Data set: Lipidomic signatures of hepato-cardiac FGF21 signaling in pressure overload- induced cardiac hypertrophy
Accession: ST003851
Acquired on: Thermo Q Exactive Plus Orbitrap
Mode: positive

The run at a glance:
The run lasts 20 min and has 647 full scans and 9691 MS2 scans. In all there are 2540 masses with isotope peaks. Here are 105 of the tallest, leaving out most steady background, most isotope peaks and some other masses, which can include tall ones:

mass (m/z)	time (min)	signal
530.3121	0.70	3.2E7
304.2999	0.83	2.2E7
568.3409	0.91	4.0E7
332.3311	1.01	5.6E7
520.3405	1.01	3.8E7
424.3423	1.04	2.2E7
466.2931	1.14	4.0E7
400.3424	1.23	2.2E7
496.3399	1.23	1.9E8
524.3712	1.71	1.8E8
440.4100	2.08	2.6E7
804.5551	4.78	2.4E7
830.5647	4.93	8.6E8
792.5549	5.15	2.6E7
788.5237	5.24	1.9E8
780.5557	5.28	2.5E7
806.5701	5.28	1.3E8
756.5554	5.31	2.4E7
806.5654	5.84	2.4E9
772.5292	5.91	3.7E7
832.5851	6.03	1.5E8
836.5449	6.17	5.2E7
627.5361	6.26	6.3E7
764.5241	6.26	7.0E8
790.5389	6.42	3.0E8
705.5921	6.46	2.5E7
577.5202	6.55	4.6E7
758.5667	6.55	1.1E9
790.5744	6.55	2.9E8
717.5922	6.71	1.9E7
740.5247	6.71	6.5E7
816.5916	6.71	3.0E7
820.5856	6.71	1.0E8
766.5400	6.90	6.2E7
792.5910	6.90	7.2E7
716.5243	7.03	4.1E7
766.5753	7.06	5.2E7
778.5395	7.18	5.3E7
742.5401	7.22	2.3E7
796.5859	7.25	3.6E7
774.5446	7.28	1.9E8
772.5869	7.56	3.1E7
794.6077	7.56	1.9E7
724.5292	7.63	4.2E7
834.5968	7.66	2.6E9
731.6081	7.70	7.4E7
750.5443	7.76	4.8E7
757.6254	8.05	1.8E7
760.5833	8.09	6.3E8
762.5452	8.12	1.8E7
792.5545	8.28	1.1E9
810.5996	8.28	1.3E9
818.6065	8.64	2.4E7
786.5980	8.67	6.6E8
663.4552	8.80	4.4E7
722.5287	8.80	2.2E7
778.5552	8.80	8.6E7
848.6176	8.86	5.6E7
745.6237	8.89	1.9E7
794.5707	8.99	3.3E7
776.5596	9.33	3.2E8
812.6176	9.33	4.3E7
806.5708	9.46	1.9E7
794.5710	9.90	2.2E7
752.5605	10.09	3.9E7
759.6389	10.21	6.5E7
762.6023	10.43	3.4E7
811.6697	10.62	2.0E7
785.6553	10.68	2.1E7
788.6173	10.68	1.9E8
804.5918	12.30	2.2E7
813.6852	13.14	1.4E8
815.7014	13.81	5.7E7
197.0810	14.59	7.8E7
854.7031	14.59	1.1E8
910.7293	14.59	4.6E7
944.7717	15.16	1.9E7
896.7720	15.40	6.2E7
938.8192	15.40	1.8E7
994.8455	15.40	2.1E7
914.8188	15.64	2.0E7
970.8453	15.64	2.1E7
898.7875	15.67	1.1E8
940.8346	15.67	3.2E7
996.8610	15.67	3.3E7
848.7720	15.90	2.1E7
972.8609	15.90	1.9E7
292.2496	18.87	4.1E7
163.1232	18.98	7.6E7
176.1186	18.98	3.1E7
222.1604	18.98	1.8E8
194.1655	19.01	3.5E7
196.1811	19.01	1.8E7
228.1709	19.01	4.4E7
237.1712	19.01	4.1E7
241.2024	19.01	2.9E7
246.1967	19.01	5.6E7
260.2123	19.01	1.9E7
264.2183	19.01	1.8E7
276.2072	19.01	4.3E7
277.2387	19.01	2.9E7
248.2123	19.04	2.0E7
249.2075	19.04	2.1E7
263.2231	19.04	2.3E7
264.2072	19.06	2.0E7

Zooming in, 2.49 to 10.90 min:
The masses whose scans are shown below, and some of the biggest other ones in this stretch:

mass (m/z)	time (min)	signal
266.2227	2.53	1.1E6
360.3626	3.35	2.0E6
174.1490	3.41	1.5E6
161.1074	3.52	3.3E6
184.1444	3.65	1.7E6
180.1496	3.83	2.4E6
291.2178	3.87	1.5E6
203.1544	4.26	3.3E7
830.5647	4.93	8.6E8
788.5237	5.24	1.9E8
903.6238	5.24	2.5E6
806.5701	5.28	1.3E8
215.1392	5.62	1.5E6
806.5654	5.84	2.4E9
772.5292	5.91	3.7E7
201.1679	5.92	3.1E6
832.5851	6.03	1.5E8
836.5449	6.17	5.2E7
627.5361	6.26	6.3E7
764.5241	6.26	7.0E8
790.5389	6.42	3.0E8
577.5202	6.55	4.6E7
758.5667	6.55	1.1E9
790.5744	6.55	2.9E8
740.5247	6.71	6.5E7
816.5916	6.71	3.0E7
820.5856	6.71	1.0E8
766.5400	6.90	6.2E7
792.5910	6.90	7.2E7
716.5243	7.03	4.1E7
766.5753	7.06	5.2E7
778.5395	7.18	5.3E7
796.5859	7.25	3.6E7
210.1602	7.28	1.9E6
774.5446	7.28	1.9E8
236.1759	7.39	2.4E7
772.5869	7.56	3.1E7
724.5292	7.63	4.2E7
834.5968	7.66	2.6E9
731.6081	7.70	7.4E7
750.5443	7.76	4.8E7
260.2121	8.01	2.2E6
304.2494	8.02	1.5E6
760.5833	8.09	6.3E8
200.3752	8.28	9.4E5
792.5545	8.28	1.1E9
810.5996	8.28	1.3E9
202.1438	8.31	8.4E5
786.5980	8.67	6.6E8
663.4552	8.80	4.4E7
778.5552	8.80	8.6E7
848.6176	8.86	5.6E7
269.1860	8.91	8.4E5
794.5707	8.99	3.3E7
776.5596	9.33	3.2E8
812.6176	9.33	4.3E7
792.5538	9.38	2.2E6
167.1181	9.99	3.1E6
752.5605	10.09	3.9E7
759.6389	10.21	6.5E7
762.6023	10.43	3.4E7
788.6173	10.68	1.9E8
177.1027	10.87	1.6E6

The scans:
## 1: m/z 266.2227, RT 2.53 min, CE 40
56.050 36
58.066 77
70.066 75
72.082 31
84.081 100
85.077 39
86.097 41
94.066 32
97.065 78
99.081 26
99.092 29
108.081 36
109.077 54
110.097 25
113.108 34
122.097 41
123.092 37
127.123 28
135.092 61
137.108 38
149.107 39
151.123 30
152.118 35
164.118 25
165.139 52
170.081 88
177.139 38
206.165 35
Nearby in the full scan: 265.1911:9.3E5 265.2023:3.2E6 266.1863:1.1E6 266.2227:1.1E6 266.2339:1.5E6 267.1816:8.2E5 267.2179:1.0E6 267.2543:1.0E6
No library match. Formula: undetermined. By mass alone: 152.118 C8H14N3+, 137.108 C8H13N2+, 127.123 C7H15N2+, 123.092 C7H11N2+, 113.108 C6H13N2+, 110.097 C7H12N+, 109.077 C6H9N2+, 108.081 C7H10N+, 99.092 C5H11N2+, 99.081 C6H11O+, 97.065 C6H9O+, 94.066 C6H8N+, 86.097 C5H12N+, 85.077 C4H9N2+, 84.081 C5H10N+, 72.082 C4H10N+, 70.066 C4H8N+. The spectrum may be mixed.

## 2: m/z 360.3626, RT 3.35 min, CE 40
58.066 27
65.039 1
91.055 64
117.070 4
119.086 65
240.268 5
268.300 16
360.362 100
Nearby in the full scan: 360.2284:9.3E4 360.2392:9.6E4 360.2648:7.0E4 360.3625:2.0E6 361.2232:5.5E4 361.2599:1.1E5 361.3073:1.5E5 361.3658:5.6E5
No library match. Formula: undetermined. By mass alone: 119.086 C9H11+, 117.070 C9H9+, 91.055 C7H7+.

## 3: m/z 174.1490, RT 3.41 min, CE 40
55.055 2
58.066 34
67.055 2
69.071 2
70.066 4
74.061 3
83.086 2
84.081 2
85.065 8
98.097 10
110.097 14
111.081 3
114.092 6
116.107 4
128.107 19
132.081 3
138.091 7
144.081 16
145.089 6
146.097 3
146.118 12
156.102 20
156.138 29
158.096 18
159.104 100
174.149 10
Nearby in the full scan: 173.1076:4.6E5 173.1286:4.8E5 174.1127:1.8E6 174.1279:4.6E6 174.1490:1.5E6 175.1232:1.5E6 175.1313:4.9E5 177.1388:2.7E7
C9H20NO2+; most likely C9H19NO2 as [M+H]+. No structure assigned. The spectrum may be mixed.

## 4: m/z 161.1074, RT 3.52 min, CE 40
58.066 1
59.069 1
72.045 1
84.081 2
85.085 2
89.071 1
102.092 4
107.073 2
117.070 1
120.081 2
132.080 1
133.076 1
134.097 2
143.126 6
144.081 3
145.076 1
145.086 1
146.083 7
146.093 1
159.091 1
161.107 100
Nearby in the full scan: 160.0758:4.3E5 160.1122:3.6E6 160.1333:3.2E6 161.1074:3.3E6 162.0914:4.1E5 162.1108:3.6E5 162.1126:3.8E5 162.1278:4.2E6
Ion formula probably C10H13N2+. This spectrum alone may not be enough to confirm it.

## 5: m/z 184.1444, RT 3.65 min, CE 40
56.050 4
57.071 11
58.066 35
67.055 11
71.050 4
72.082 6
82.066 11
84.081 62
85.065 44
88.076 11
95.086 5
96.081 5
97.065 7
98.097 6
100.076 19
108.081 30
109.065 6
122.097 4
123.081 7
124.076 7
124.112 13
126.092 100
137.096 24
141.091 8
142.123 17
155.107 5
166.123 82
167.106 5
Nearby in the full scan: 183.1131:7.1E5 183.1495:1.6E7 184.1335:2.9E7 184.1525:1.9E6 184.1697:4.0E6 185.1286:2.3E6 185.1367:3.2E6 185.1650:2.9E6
Ion formula probably C9H18N3O+. Another ion of the same compound would help confirm this. The spectrum may be mixed.
Peak assignments: 142.123 C8H16NO+ (loss of CH2N2); 126.092 C7H12NO+ (loss of C2H6N2); 124.112 C8H14N+ (loss of CH4N2O); 124.076 C7H10NO+ (loss of C2H8N2); 123.081 C8H11O+ (loss of CH7N3); 109.065 C7H9O+ (loss of C2H9N3); 108.081 C7H10N+ (loss of C2H8N2O); 100.076 C5H10NO+ (loss of C4H8N2); 98.097 C6H12N+ (loss of C3H6N2O); 97.065 C6H9O+ (loss of C3H9N3); 96.081 C6H10N+ (loss of C3H8N2O); 95.086 C7H11+ (loss of C2H7N3O); 88.076 C4H10NO+ (loss of C5H8N2); 85.065 C5H9O+ (loss of C4H9N3); 84.081 C5H10N+; 82.066 C5H8N+; 72.082 C4H10N+; 67.055 C5H7+; 58.066 C3H8N+; 57.071 C4H9+

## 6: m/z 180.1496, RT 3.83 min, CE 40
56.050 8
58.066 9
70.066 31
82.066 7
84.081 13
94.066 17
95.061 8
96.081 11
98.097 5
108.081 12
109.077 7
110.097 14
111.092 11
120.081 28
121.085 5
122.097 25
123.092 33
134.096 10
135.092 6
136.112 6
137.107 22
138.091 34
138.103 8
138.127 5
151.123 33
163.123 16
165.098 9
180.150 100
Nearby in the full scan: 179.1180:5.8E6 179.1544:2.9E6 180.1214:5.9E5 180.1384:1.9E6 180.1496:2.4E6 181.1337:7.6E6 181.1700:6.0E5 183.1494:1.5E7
Composition C10H18N3+; not identified further. The spectrum may be mixed.
Peak assignments: 180.150 C10H18N3+ (precursor); 163.123 C10H15N2+ (loss of NH3); 151.123 C9H15N2+ (loss of CH3N); 138.103 C7H12N3+ (loss of C3H6); 137.107 C8H13N2+ (loss of C2H5N); 136.112 C9H14N+ (loss of CH4N2); 123.092 C7H11N2+ (loss of C3H7N); 111.092 C6H11N2+ (loss of C4H7N); 110.097 C7H12N+ (loss of C3H6N2); 109.077 C6H9N2+ (loss of C4H9N); 108.081 C7H10N+ (loss of C3H8N2); 98.097 C6H12N+ (loss of C4H6N2); 96.081 C6H10N+ (loss of C4H8N2); 95.061 C5H7N2+ (loss of C5H11N); 94.066 C6H8N+ (loss of C4H10N2); 84.081 C5H10N+ (loss of C5H8N2); 82.066 C5H8N+ (loss of C5H10N2); 70.066 C4H8N+; 58.066 C3H8N+; 56.050 C3H6N+

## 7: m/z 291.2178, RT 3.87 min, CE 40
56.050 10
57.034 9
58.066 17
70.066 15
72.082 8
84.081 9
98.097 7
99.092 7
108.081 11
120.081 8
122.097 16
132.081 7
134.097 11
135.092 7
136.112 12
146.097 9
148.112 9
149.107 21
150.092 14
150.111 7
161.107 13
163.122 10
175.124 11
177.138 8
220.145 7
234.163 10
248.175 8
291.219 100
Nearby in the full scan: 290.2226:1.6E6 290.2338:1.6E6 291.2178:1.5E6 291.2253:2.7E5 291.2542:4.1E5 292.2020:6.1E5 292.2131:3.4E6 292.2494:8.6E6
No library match. Formula: undetermined. By mass alone: 150.092 C9H12NO+, 146.097 C10H12N+, 132.081 C9H10N+, 108.081 C7H10N+, 99.092 C5H11N2+, 98.097 C6H12N+, 84.081 C5H10N+, 72.082 C4H10N+, 70.066 C4H8N+, 57.034 C3H5O+. The spectrum may be mixed.

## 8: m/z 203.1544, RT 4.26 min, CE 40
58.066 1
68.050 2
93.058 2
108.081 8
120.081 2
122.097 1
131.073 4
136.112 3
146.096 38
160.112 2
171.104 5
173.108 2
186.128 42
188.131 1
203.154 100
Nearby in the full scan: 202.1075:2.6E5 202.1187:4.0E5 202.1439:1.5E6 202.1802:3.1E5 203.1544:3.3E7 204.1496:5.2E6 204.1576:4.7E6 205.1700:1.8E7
Composition C13H19N2+; not identified further.
Peak assignments: 203.154 C13H19N2+ (precursor); 171.104 C12H13N+•; 146.096 C10H12N+ (loss of C3H7N); 136.112 C9H14N+ (loss of C4H5N); 108.081 C7H10N+ (loss of C6H9N); 68.050 C4H6N+

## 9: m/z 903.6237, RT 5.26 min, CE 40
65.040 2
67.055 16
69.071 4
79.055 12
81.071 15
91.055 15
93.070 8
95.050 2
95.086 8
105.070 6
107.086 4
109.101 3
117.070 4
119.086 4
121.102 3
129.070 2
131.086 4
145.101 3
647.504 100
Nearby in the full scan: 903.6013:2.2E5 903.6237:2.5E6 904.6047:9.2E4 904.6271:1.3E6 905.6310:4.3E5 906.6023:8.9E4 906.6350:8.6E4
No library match. Formula: undetermined. By mass alone: 105.070 C8H9+, 95.086 C7H11+, 93.070 C7H9+, 91.055 C7H7+, 81.071 C6H9+, 79.055 C6H7+, 67.055 C5H7+.

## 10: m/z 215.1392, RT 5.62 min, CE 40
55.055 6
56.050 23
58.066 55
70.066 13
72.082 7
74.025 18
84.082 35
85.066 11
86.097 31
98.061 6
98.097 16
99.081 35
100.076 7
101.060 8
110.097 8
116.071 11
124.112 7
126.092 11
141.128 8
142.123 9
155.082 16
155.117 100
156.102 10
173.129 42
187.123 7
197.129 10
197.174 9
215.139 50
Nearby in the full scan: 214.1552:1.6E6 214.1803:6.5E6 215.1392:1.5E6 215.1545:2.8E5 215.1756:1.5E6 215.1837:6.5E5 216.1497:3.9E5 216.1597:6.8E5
C10H19N2O3+; most likely C10H18N2O3 as [M+H]+. No structure assigned. The spectrum may be mixed.
Peak assignments: 215.139 C10H19N2O3+ (precursor); 197.129 C10H17N2O2+ (loss of H2O); 173.129 C8H17N2O2+ (loss of C2H2O); 156.102 C8H14NO2+ (loss of C2H5NO); 155.082 C7H11N2O2+ (loss of C3H8O); 142.123 C8H16NO+ (loss of C2H3NO2); 141.128 C9H17O+ (loss of CH2N2O2); 126.092 C7H12NO+ (loss of C3H7NO2); 124.112 C8H14N+ (loss of C2H5NO3); 116.071 C5H10NO2+ (loss of C5H9NO); 110.097 C7H12N+; 101.060 C5H9O2+; 100.076 C5H10NO+; 99.081 C6H11O+; 98.097 C6H12N+; 98.061 C5H8NO+; 86.097 C5H12N+; 85.066 C5H9O+; 84.082 C5H10N+; 74.025 C2H4NO2+; 72.082 C4H10N+; 70.066 C4H8N+; 58.066 C3H8N+; 56.050 C3H6N+; 55.055 C4H7+

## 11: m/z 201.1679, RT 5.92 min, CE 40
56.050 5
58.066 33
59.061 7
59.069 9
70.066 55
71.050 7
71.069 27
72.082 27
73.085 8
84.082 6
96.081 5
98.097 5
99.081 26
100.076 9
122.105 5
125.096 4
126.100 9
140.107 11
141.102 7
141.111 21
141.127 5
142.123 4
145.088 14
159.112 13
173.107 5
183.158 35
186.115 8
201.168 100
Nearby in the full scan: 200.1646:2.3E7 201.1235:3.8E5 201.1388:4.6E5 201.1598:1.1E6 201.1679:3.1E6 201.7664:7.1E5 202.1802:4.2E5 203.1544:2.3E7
Composition C11H22NO2+; not identified further. What was isolated is the M+1 isotope of that ion.

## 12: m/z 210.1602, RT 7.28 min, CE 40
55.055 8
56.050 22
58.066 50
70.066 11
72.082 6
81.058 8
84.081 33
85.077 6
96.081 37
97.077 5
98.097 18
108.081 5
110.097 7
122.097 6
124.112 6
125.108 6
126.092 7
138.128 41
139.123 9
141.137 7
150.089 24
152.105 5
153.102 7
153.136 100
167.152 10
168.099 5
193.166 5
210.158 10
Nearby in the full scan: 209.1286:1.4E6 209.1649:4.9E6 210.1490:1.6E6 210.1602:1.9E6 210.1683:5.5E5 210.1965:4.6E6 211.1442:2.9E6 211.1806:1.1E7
Composition C11H20N3O+; not identified further. Another ion of the same compound would help confirm this. The spectrum may be mixed.
Peak assignments: 139.123 C8H15N2+ (loss of C3H5NO); 138.128 C9H16N+ (loss of C2H4N2O); 126.092 C7H12NO+ (loss of C4H8N2); 125.108 C7H13N2+ (loss of C4H7NO); 124.112 C8H14N+ (loss of C3H6N2O); 110.097 C7H12N+; 108.081 C7H10N+; 98.097 C6H12N+; 97.077 C5H9N2+; 96.081 C6H10N+; 85.077 C4H9N2+; 84.081 C5H10N+; 72.082 C4H10N+; 70.066 C4H8N+; 58.066 C3H8N+; 56.050 C3H6N+; 55.055 C4H7+

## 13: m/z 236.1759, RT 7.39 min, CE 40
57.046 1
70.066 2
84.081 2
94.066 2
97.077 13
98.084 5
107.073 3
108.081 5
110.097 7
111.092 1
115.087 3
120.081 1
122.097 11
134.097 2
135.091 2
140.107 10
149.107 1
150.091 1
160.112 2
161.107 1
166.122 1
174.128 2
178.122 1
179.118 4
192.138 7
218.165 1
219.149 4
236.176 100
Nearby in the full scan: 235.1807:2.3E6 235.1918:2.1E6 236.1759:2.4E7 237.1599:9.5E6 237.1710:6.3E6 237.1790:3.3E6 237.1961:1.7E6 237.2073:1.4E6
C13H22N3O+; most likely C13H18N2O as [M+NH4]+. No structure assigned. Another ion of the same compound would help confirm this.
Peak assignments: 236.176 C13H22N3O+ (precursor); 174.128 C12H16N+ (loss of CH6N2O); 161.107 C10H13N2+ (loss of C3H9NO); 160.112 C11H14N+ (loss of C2H8N2O); 150.091 C9H12NO+ (loss of C4H10N2); 140.107 C8H14NO+ (loss of C5H8N2); 115.087 C5H11N2O+; 111.092 C6H11N2+; 110.097 C7H12N+; 108.081 C7H10N+; 107.073 C7H9N+•; 97.077 C5H9N2+; 94.066 C6H8N+; 84.081 C5H10N+; 70.066 C4H8N+; 57.046 C2H5N2+

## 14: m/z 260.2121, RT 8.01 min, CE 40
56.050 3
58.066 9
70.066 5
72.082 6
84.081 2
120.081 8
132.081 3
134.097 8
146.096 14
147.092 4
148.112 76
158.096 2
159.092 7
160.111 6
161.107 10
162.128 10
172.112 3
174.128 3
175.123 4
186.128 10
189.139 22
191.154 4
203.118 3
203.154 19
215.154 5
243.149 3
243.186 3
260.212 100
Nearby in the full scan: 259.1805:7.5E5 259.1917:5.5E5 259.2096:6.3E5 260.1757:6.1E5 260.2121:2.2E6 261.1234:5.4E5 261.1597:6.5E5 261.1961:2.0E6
Ion formula probably C16H26N3+. Another ion of the same compound would help confirm this.
Peak assignments: 260.212 C16H26N3+ (precursor); 243.186 C16H23N2+ (loss of NH3); 189.139 C12H17N2+ (loss of C4H9N); 186.128 C13H16N+ (loss of C3H10N2); 175.123 C11H15N2+ (loss of C5H11N); 162.128 C11H16N+ (loss of C5H10N2); 161.107 C10H13N2+ (loss of C6H13N); 159.092 C10H11N2+; 148.112 C10H14N+; 147.092 C9H11N2+; 146.096 C10H12N+; 72.082 C4H10N+; 70.066 C4H8N+; 58.066 C3H8N+; 56.050 C3H6N+

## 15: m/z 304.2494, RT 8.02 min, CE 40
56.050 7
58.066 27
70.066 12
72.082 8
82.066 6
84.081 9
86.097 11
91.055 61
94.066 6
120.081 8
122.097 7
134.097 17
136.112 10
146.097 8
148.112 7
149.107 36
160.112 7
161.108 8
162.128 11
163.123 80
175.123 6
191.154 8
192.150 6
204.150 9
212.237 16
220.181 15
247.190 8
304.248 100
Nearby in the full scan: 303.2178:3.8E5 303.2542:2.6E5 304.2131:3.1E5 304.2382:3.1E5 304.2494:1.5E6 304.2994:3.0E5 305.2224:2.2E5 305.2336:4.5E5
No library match. Formula: undetermined. By mass alone: 161.108 C10H13N2+, 94.066 C6H8N+, 91.055 C7H7+, 86.097 C5H12N+, 84.081 C5H10N+, 82.066 C5H8N+, 72.082 C4H10N+, 70.066 C4H8N+, 56.050 C3H6N+.

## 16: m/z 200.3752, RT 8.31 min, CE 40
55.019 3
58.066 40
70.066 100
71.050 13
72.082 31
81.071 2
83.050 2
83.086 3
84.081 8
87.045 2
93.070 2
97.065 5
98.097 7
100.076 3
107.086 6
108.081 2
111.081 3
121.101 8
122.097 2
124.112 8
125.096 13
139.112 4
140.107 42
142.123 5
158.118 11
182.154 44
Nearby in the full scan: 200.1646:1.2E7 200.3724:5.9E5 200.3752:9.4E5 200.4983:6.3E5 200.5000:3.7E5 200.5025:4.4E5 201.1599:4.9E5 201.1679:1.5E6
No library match. Formula: undetermined. The spectrum may be mixed.

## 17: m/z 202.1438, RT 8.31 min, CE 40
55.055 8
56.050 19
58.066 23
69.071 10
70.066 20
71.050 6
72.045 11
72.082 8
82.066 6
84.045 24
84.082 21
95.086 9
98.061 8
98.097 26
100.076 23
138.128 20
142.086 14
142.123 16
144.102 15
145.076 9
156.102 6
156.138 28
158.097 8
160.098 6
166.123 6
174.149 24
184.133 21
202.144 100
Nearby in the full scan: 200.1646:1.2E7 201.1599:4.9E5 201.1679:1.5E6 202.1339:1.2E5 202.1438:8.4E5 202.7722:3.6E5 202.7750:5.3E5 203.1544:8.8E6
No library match. Formula: undetermined. Mass differences fit H2O to 184.133, CO to 174.149, CH2O2 to 156.138, CH2O2 + H2O to 138.128. By mass alone: 160.098 C7H14NO3+, 100.076 C5H10NO+, 98.097 C6H12N+, 98.061 C5H8NO+, 95.086 C7H11+, 84.082 C5H10N+, 84.045 C4H6NO+, 82.066 C5H8N+, 72.082 C4H10N+, 72.045 C3H6NO+, 71.050 C4H7O+, 70.066 C4H8N+, 69.071 C5H9+.

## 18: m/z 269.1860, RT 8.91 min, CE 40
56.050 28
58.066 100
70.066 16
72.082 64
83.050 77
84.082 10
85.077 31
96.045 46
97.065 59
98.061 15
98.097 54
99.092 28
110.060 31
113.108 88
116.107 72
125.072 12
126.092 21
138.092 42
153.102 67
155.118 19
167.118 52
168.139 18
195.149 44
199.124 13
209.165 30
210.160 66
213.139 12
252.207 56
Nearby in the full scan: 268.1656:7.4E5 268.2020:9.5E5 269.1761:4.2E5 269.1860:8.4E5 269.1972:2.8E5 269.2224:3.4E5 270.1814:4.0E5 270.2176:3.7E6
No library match. Formula: undetermined. Mass differences fit C2H4O2 to 209.165. By mass alone: 168.139 C10H18NO+, 126.092 C7H12NO+, 125.072 C6H9N2O+, 116.107 C6H14NO+, 113.108 C6H13N2+, 110.060 C6H8NO+, 99.092 C5H11N2+, 98.097 C6H12N+, 98.061 C5H8NO+, 97.065 C6H9O+, 96.045 C5H6NO+, 85.077 C4H9N2+, 84.082 C5H10N+, 83.050 C5H7O+, 72.082 C4H10N+, 70.066 C4H8N+. The spectrum may be mixed.

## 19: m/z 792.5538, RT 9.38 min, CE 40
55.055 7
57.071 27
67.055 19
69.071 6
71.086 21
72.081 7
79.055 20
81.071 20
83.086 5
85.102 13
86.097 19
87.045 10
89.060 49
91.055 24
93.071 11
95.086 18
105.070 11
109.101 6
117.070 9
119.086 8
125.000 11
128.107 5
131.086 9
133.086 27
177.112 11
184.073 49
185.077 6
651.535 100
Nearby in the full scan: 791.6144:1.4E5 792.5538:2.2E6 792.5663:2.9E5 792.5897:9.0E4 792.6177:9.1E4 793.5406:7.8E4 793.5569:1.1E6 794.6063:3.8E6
Composition C45H79NO8P+; not identified further. Likely class: Glycerophospholipids.
Peak assignments: 184.073 C5H15NO4P+; 131.086 C10H11+; 128.107 C7H14NO+; 125.000 C2H6O4P+; 119.086 C9H11+; 117.070 C9H9+; 109.101 C8H13+; 105.070 C8H9+; 95.086 C7H11+; 93.071 C7H9+; 91.055 C7H7+; 87.045 C4H7O2+; 86.097 C5H12N+; 85.102 C6H13+; 83.086 C6H11+; 81.071 C6H9+; 79.055 C6H7+; 72.081 C4H10N+; 71.086 C5H11+; 69.071 C5H9+; 67.055 C5H7+; 57.071 C4H9+; 55.055 C4H7+

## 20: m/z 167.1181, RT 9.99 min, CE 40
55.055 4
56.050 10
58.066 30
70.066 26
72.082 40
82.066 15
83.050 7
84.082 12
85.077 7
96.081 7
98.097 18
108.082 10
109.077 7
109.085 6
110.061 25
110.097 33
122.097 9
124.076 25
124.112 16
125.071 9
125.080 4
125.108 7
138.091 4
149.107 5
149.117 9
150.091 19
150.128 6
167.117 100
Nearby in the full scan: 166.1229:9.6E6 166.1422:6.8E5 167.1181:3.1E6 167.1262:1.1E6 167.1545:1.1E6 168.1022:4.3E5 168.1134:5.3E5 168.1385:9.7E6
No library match. Formula: undetermined. Mass differences fit NH3 to 150.091, C2H2O to 125.108, C3H6 to 125.071, HNCO to 124.112. By mass alone: 125.108 C7H13N2+, 125.071 C6H9N2O+, 124.112 C8H14N+, 124.076 C7H10NO+, 110.097 C7H12N+, 110.061 C6H8NO+, 109.077 C6H9N2+, 108.082 C7H10N+, 98.097 C6H12N+, 96.081 C6H10N+, 85.077 C4H9N2+, 84.082 C5H10N+, 83.050 C5H7O+, 82.066 C5H8N+, 72.082 C4H10N+, 70.066 C4H8N+.

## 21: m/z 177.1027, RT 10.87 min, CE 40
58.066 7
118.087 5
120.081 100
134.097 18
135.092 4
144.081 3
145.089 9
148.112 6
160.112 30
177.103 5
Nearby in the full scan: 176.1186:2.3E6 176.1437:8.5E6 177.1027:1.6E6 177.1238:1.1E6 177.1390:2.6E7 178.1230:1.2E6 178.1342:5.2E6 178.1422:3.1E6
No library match. Formula: undetermined. The spectrum may be mixed.

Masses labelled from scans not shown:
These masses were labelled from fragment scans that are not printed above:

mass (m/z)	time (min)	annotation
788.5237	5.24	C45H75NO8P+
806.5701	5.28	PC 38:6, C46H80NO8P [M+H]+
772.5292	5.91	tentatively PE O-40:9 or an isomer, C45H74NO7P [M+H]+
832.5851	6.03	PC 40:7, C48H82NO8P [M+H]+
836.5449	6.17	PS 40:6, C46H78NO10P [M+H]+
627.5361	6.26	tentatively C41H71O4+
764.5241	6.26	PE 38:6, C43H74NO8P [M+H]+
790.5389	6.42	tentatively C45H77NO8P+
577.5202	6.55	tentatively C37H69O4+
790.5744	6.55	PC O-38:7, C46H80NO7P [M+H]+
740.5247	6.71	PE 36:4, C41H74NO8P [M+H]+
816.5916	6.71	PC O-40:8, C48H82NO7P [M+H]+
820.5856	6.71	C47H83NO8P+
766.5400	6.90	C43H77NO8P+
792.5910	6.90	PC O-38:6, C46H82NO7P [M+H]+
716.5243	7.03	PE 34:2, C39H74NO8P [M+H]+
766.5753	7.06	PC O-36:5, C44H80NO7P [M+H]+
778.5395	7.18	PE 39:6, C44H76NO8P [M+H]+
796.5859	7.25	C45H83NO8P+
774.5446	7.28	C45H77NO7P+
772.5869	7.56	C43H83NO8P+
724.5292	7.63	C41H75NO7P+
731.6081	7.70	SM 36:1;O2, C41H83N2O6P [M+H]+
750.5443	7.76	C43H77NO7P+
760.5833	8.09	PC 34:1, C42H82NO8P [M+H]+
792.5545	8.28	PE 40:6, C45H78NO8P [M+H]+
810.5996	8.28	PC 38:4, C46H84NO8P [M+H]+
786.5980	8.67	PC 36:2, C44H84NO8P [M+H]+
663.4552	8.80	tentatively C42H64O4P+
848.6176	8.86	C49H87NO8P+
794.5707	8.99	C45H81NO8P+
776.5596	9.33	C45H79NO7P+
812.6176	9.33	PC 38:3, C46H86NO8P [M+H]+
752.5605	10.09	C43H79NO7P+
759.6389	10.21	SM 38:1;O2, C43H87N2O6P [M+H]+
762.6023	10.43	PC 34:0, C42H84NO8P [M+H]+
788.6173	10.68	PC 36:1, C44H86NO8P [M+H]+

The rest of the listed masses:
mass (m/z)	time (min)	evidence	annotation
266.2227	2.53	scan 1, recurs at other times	no label (perhaps background, or a peak's tail)
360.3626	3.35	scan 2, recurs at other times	no label (perhaps background, or a peak's tail)
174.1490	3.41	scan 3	probably C9H19NO2 [M+H]+ (the spectrum may be mixed)
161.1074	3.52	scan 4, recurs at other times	tentatively C10H13N2+ (perhaps background, or a peak's tail)
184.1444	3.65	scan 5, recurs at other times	tentatively C9H18N3O+ (the spectrum may be mixed) (perhaps background, or a peak's tail)
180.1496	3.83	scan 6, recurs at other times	C10H18N3+ (the spectrum may be mixed) (perhaps background, or a peak's tail)
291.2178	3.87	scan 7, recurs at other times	no label (perhaps background, or a peak's tail)
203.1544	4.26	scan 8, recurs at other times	C13H19N2+ (perhaps background, or a peak's tail)
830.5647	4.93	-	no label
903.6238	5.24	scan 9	no label
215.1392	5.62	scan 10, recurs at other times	probably C10H18N2O3 [M+H]+ (the spectrum may be mixed) (perhaps background, or a peak's tail)
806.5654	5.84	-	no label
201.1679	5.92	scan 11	perhaps an isotope peak of C11H22NO2+
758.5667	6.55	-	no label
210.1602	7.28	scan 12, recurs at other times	probably C11H20N3O+ (the spectrum may be mixed) (perhaps background, or a peak's tail)
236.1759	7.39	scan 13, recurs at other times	probably C13H18N2O [M+NH4]+ (perhaps background, or a peak's tail)
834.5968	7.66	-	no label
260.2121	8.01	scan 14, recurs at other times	tentatively C16H26N3+ (perhaps background, or a peak's tail)
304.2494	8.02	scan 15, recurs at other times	no label (perhaps background, or a peak's tail)
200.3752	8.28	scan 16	no label
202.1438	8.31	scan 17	no label
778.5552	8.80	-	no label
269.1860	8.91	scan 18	no label
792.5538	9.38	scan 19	C45H79NO8P+
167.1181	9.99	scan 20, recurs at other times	no label (perhaps background, or a peak's tail)
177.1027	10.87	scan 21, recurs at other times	no label (perhaps background, or a peak's tail)